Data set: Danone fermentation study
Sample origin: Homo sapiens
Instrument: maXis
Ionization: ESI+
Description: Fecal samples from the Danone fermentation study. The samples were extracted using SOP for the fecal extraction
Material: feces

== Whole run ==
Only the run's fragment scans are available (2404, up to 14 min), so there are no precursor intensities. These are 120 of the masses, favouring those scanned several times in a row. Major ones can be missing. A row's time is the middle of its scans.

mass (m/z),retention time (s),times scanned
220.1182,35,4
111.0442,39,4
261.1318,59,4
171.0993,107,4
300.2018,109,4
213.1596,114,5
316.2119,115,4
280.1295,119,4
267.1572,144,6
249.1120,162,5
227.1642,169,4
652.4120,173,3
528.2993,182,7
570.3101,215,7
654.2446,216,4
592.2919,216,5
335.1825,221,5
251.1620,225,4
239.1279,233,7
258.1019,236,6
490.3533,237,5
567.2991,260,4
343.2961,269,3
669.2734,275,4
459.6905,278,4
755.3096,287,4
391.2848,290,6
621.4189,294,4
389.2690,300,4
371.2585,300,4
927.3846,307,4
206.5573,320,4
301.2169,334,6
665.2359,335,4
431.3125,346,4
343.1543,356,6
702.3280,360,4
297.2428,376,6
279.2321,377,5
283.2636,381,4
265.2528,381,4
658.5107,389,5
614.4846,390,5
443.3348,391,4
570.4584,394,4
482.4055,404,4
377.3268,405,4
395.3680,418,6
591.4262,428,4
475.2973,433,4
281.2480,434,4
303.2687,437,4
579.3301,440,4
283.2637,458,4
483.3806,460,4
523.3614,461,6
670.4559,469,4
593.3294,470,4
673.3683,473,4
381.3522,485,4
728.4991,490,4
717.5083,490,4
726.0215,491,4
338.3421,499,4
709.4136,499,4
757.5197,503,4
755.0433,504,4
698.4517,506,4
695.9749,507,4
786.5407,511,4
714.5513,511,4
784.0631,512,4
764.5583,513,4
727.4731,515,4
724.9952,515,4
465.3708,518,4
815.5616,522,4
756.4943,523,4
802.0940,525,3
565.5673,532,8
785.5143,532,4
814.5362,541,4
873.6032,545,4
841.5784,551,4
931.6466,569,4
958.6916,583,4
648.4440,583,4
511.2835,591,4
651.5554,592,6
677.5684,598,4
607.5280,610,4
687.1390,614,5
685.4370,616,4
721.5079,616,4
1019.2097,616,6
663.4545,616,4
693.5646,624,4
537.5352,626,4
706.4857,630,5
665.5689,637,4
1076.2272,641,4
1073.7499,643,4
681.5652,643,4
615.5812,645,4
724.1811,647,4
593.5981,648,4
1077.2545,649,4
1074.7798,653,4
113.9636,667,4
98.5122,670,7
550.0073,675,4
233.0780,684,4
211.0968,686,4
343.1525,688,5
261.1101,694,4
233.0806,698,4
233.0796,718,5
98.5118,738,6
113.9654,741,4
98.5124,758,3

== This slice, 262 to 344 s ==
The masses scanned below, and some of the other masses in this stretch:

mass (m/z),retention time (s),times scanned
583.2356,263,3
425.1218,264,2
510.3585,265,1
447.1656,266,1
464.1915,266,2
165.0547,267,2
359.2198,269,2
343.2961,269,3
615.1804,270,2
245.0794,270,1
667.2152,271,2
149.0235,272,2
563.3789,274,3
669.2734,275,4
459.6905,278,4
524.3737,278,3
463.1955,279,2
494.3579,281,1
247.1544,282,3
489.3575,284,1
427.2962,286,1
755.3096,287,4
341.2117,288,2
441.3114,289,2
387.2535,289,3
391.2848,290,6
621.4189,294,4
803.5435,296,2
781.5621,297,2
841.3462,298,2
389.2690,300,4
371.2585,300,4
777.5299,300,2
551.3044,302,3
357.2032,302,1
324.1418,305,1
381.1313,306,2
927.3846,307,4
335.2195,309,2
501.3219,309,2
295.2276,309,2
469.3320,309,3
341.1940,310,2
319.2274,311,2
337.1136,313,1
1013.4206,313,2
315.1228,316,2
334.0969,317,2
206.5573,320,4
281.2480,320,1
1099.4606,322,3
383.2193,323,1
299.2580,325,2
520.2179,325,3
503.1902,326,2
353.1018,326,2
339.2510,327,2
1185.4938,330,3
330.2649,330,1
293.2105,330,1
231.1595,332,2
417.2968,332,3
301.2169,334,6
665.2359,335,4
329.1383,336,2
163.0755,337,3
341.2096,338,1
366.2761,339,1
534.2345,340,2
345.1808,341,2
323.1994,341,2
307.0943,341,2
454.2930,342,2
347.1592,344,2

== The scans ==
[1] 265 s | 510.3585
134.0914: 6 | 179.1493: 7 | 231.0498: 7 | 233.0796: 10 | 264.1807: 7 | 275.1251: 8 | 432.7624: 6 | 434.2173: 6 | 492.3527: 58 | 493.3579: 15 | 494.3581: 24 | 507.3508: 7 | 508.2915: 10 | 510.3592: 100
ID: Ion formula probably C32H48NO4+. This scan alone may not settle the call.

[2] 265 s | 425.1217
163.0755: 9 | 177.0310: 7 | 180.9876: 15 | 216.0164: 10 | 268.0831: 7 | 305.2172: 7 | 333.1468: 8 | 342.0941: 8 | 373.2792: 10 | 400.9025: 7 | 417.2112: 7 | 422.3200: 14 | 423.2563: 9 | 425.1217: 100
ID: Ion formula probably C21H22NaO8+. This scan alone may not settle the call.

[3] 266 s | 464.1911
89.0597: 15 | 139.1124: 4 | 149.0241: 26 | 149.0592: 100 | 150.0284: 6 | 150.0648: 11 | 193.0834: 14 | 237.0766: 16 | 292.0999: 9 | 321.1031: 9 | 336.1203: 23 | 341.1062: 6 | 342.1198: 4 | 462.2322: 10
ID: C23H30NO9+; most likely C23H26O9 as [M+NH4]+. No structure assigned. This scan alone may not settle the call.
Peaks:
- 89.0597 C4H9O2+
- 139.1124 C9H15O+
- 149.0241 C8H5O3+
- 149.0592 C9H9O2+
- 237.0766 C12H13O5+
- 336.1203 C17H20O7+•

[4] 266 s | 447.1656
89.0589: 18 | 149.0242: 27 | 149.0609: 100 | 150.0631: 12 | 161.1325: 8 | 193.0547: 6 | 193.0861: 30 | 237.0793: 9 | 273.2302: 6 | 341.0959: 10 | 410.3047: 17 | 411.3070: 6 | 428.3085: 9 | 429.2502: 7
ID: Elutes with scan 3, and the two masses fit one molecule, C23H26O9, as [M+NH4]+ there and [M+H]+ here. So this ion is probably C23H27O9+.

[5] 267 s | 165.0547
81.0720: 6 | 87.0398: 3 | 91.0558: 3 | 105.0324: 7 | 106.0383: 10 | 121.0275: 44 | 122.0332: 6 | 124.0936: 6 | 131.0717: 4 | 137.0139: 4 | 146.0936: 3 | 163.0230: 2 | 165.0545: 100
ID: Composition C9H9O3+; not identified further. This scan alone may not settle the call.
Peaks:
- 105.0324 C7H5O+ loss of C2H4O2
- 121.0275 C7H5O2+ loss of C2H4O
- 165.0545 C9H9O3+ (precursor)

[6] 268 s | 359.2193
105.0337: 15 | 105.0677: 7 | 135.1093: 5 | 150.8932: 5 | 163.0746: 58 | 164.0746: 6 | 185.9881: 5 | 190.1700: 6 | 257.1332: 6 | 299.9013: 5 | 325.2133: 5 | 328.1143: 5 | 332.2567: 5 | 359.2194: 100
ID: Ion formula probably C20H32NaO4+.
Peaks:
- 105.0337 C7H5O+
- 163.0746 C10H11O2+
- 359.2194 C20H32NaO4+ (precursor)

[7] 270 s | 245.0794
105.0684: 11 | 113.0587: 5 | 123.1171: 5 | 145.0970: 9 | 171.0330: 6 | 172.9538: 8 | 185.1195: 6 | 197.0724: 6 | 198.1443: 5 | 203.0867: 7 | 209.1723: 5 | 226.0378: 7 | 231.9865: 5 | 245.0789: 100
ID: Ion formula probably C12H14NaO4+. This scan alone may not settle the call.

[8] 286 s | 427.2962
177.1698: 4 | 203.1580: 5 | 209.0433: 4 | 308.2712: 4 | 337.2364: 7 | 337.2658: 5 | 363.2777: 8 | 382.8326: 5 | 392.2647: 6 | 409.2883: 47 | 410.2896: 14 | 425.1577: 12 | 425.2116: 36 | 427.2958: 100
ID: Ion formula probably C26H39N2O3+. This scan alone may not settle the call.

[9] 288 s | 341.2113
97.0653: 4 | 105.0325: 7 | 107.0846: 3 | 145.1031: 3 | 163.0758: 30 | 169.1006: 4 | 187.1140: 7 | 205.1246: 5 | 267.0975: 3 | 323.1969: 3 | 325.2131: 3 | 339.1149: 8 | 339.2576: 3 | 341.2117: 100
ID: Composition C22H29O3+; not identified further.
Peaks:
- 97.0653 C6H9O+
- 105.0325 C7H5O+
- 107.0846 C8H11+
- 163.0758 C10H11O2+
- 169.1006 C13H13+
- 341.2117 C22H29O3+ (precursor)

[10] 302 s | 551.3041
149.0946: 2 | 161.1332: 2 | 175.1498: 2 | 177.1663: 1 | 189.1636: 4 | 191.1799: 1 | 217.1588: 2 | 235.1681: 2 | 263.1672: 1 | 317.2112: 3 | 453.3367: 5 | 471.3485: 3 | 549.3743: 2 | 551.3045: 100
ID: C30H47O7S+; most likely C30H46O7S as [M+H]+. No structure assigned. Likely class: Prenol lipids.
Structure candidates for C30H46O7S [M+H]+, most likely first:
- CC1(C(=O)O)CCC2(C)CCC3(C)C(=CC(=O)C4C5(C)CCC(OS(=O)(=O)O)C(C)(C)C5CCC43C)C2C1 (in silico) 20%
- not listed 80%
Peaks:
- 161.1332 C12H17+
- 189.1636 C14H21+
- 191.1799 C14H23+
- 217.1588 C15H21O+
- 263.1672 C13H27O3S+
- 317.2112 C20H29O3+
- 453.3367 C30H45O3+ loss of H2O4S
- 551.3045 C30H47O7S+ (precursor)

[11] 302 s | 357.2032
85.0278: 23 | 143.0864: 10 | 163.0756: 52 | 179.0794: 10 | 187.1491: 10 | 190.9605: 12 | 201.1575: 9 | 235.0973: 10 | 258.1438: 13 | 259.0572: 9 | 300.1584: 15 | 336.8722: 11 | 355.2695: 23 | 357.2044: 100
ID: Ion formula probably C20H30NaO4+. This ion alone may not settle the call.

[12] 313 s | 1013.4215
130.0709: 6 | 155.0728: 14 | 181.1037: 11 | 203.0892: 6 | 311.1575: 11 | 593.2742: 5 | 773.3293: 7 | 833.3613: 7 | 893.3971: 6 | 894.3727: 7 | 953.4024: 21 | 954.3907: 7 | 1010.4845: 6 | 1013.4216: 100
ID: Ion formula probably C46H70NaO23+. This scan alone may not settle the call.

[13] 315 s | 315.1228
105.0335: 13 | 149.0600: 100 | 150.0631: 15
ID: Tentatively Diethylene glycol dibenzoate, O=C(OCCOCCOC(=O)c1ccccc1)c1ccccc1 (C18H18O5, [M+H]+).
Structure candidates for C18H18O5 [M+H]+, most likely first:
- Diethylene glycol dibenzoate, O=C(OCCOCCOC(=O)c1ccccc1)c1ccccc1 62%
- not listed 38%
Peaks:
- 105.0335 C7H5O+
- 149.0600 C9H9O2+

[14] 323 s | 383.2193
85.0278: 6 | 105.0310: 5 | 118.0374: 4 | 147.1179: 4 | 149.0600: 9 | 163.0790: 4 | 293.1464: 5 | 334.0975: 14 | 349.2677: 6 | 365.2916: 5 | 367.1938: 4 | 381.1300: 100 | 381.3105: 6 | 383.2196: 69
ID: Ion formula probably C22H32NaO4+.

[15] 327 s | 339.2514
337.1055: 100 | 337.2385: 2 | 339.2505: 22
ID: Ion formula probably C18H36NaO4+. Much of the strong signal is not assigned to this ion.

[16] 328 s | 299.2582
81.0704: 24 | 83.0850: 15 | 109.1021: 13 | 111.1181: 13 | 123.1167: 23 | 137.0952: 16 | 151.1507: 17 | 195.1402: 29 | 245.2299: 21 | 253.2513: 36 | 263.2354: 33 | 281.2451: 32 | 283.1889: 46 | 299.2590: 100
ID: Composition C18H35O3+; not identified further.

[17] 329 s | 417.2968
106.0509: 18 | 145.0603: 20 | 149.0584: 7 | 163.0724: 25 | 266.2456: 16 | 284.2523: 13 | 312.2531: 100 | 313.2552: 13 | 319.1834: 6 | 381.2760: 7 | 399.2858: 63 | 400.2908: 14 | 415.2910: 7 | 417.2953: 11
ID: Ion formula probably C21H41N2O6+. This scan alone may not settle the call.
Peaks:
- 145.0603 C5H9N2O3+
- 312.2531 C18H34NO3+
- 399.2858 C21H39N2O5+ loss of H2O

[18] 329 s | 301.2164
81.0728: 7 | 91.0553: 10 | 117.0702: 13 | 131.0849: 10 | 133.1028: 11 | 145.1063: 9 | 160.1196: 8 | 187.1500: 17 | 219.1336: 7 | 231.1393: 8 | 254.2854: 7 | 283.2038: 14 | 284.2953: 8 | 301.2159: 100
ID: Composition C20H29O2+; not identified further.

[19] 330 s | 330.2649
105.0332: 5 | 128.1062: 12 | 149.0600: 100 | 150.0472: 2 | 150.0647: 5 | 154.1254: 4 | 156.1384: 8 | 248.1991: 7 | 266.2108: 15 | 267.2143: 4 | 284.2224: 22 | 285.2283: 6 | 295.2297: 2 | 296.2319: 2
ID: Ion formula probably C18H36NO4+. This ion alone may not settle the call.
Peaks:
- 105.0332 C7H5O+
- 149.0600 C9H9O2+
- 156.1384 C9H18NO+
- 266.2108 C16H28NO2+
- 284.2224 C16H30NO3+ loss of C2H6O

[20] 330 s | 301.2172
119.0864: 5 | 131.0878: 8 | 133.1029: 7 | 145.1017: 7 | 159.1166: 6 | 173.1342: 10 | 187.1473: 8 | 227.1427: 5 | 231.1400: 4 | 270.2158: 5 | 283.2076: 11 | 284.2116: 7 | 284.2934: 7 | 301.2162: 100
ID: Composition C20H29O2+; not identified further.

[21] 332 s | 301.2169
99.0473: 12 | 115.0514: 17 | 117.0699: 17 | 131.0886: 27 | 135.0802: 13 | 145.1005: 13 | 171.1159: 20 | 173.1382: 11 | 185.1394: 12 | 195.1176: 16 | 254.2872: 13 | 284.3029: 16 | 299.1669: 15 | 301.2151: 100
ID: Composition C20H29O2+; not identified further. This scan alone may not settle the call. Much of the strong signal is not assigned to this ion.

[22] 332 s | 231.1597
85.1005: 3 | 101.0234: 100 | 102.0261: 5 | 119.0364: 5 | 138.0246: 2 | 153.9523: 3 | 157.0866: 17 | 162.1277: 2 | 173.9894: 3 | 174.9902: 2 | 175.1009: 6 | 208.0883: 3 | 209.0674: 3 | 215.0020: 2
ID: Tentatively Dibutyl succinate, CCCCOC(=O)CCC(=O)OCCCC (C12H22O4, [M+H]+). This scan alone may not settle the call.
Structure candidates for C12H22O4 [M+H]+, most likely first:
- Dibutyl succinate, CCCCOC(=O)CCC(=O)OCCCC 69%
- Diisobutyl succinate, CC(C)COC(=O)CCC(=O)OCC(C)C 4%
- not listed 27%
Peaks:
- 101.0234 C4H5O3+
- 157.0866 C8H13O3+ loss of C4H10O

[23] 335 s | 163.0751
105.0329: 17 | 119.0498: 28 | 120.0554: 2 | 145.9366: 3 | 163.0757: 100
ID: C10H11O2+; most likely C10H10O2 as [M+H]+. No structure assigned.
Peaks:
- 105.0329 C7H5O+ loss of C3H6O
- 119.0498 C8H7O+ loss of C2H4O
- 163.0757 C10H11O2+ (precursor)

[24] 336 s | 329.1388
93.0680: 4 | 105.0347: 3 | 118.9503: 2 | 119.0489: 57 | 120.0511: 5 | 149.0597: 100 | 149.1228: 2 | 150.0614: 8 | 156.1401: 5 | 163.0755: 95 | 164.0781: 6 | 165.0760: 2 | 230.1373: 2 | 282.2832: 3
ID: Tentatively 2-(2-benzoyloxyethoxy)ethyl 4-methylbenzoate, Cc1ccc(C(=O)OCCOCCOC(=O)c2ccccc2)cc1 (C19H20O5, [M+H]+). Likely class: Benzene and substituted derivatives.
Structure candidates for C19H20O5 [M+H]+, most likely first:
- 2-(2-benzoyloxyethoxy)ethyl 4-methylbenzoate, Cc1ccc(C(=O)OCCOCCOC(=O)c2ccccc2)cc1 60%
- not listed 40%
Peaks:
- 119.0489 C8H7O+
- 149.0597 C9H9O2+
- 163.0755 C10H11O2+

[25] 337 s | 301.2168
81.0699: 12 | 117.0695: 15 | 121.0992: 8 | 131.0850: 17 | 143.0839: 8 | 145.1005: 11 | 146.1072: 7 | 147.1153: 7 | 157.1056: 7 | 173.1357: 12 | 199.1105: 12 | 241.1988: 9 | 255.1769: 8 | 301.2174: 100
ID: Composition C20H29O2+; not identified further.

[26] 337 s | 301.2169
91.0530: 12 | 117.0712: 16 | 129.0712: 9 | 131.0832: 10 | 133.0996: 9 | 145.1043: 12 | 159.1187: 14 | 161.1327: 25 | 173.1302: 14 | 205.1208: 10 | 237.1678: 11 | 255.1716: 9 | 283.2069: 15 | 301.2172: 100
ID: Composition C20H29O2+; not identified further.

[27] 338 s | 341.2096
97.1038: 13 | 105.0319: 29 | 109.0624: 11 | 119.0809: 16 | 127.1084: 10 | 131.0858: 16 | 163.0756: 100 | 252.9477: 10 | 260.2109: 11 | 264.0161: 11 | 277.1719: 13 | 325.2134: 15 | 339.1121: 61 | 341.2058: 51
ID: Low-mass fragments fit 131.0858 C10H11+, 119.0809 C4H11N2O2+.

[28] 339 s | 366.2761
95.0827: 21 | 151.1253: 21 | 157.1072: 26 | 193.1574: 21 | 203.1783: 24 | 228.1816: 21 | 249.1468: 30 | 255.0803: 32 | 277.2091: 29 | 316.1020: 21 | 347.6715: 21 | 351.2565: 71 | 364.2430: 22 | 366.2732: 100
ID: No confident match or formula.

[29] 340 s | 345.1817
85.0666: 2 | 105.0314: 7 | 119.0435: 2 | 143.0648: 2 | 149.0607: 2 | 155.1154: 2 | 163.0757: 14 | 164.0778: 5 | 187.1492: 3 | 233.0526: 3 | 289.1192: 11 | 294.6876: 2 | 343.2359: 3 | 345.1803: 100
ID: Composition C19H25N2O4+; not identified further. This scan alone may not settle the call.

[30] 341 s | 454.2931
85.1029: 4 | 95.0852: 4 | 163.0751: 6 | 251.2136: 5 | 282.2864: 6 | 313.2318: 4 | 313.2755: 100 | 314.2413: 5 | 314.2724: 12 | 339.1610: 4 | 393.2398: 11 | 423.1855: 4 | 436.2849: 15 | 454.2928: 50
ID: Composition C21H45NO7P+; not identified further.

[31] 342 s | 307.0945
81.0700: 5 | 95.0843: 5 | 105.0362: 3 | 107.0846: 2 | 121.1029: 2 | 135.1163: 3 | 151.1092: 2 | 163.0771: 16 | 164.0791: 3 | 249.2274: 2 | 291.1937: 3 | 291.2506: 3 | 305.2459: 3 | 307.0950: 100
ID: Ion formula probably C17H16NaO4+. This scan alone may not settle the call.

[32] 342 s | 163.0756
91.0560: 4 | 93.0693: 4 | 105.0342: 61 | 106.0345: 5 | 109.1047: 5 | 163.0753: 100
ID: C10H11O2+; most likely C10H10O2 as [M+H]+. No structure assigned.
Structure candidates for C10H10O2 [M+H]+, most likely first:
- Allyl benzoate, C=CCOC(=O)c1ccccc1 34%
- Benzoylacetone, CC(=O)CC(=O)c1ccccc1 16%
- 5-methylidene-4-oxatricyclo[5.2.1.02,6]dec-8-en-3-one, C=C1OC(=O)C2C3C=CC(C3)C12 10%
- not listed 40%
Peaks:
- 93.0693 C7H9+ loss of C3H2O2
- 105.0342 C7H5O+ loss of C3H6O
- 163.0753 C10H11O2+ (precursor)

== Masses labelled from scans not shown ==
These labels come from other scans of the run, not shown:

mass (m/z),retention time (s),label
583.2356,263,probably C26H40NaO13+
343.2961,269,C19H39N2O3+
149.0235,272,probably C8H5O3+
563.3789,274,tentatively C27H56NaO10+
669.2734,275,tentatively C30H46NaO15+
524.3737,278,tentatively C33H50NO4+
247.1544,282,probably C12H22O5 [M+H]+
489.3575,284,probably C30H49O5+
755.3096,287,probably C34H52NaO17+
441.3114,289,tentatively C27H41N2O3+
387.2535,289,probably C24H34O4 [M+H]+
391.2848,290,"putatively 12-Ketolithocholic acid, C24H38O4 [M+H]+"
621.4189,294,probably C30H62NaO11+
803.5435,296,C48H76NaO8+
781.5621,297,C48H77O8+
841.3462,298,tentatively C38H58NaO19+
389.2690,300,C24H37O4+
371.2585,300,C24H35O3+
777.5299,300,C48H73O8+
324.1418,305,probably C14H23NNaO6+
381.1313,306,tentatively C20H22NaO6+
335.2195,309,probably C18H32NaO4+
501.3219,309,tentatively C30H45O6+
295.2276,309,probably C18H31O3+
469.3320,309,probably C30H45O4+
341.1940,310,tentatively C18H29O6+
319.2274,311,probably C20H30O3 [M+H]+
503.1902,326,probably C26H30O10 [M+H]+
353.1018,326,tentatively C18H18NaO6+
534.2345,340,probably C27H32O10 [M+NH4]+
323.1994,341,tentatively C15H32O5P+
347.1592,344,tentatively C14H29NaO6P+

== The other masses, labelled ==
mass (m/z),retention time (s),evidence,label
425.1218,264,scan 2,tentatively C21H22NaO8+
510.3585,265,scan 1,tentatively C32H48NO4+
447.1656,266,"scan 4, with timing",probably [M+H]+ of the molecule that gives 464.1915 (C23H26O9)
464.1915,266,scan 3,probably C23H26O9 [M+NH4]+
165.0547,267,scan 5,probably C9H9O3+
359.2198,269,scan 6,tentatively C20H32NaO4+
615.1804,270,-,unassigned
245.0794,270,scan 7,tentatively C12H14NaO4+
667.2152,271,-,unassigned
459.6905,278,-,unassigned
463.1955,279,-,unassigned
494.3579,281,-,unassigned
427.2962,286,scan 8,tentatively C26H39N2O3+
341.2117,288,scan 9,C22H29O3+
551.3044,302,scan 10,probably C30H46O7S [M+H]+
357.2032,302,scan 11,tentatively C20H30NaO4+
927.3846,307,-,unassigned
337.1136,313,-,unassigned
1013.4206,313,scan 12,tentatively C46H70NaO23+
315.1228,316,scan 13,"tentatively Diethylene glycol dibenzoate, C18H18O5 [M+H]+, usually a lab contaminant"
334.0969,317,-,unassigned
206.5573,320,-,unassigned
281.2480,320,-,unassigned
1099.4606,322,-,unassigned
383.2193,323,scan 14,tentatively C22H32NaO4+
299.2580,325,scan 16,probably C18H35O3+
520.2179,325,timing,probably [M+NH4]+ of the molecule that gives 503.1902 (C26H30O10)
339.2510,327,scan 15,tentatively C18H36NaO4+ (the spectrum may be mixed)
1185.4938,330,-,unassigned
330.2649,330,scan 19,tentatively C18H36NO4+
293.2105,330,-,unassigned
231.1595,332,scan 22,"tentatively Dibutyl succinate, C12H22O4 [M+H]+, usually a lab contaminant"
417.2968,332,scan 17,tentatively C21H41N2O6+
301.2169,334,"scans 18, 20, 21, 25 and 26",probably C20H29O2+
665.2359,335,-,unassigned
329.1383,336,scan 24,"tentatively 2-(2-benzoyloxyethoxy)ethyl 4-methylbenzoate, C19H20O5 [M+H]+, usually a lab contaminant"
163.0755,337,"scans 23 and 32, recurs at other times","probably C10H10O2 [M+H]+ (perhaps background, or a peak's tail)"
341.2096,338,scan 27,unassigned
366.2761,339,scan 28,unassigned
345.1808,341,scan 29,probably C19H25N2O4+
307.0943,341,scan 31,tentatively C17H16NaO4+
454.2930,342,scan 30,probably C21H45NO7P+

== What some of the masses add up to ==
- At 266 s, 2 masses probably come from one molecule, C23H26O9: 464.1915 [M+NH4]+ and 447.1656 [M+H]+.
- At 326 s, 2 masses probably come from one molecule, C26H30O10: 503.1902 [M+H]+ and 520.2179 [M+NH4]+.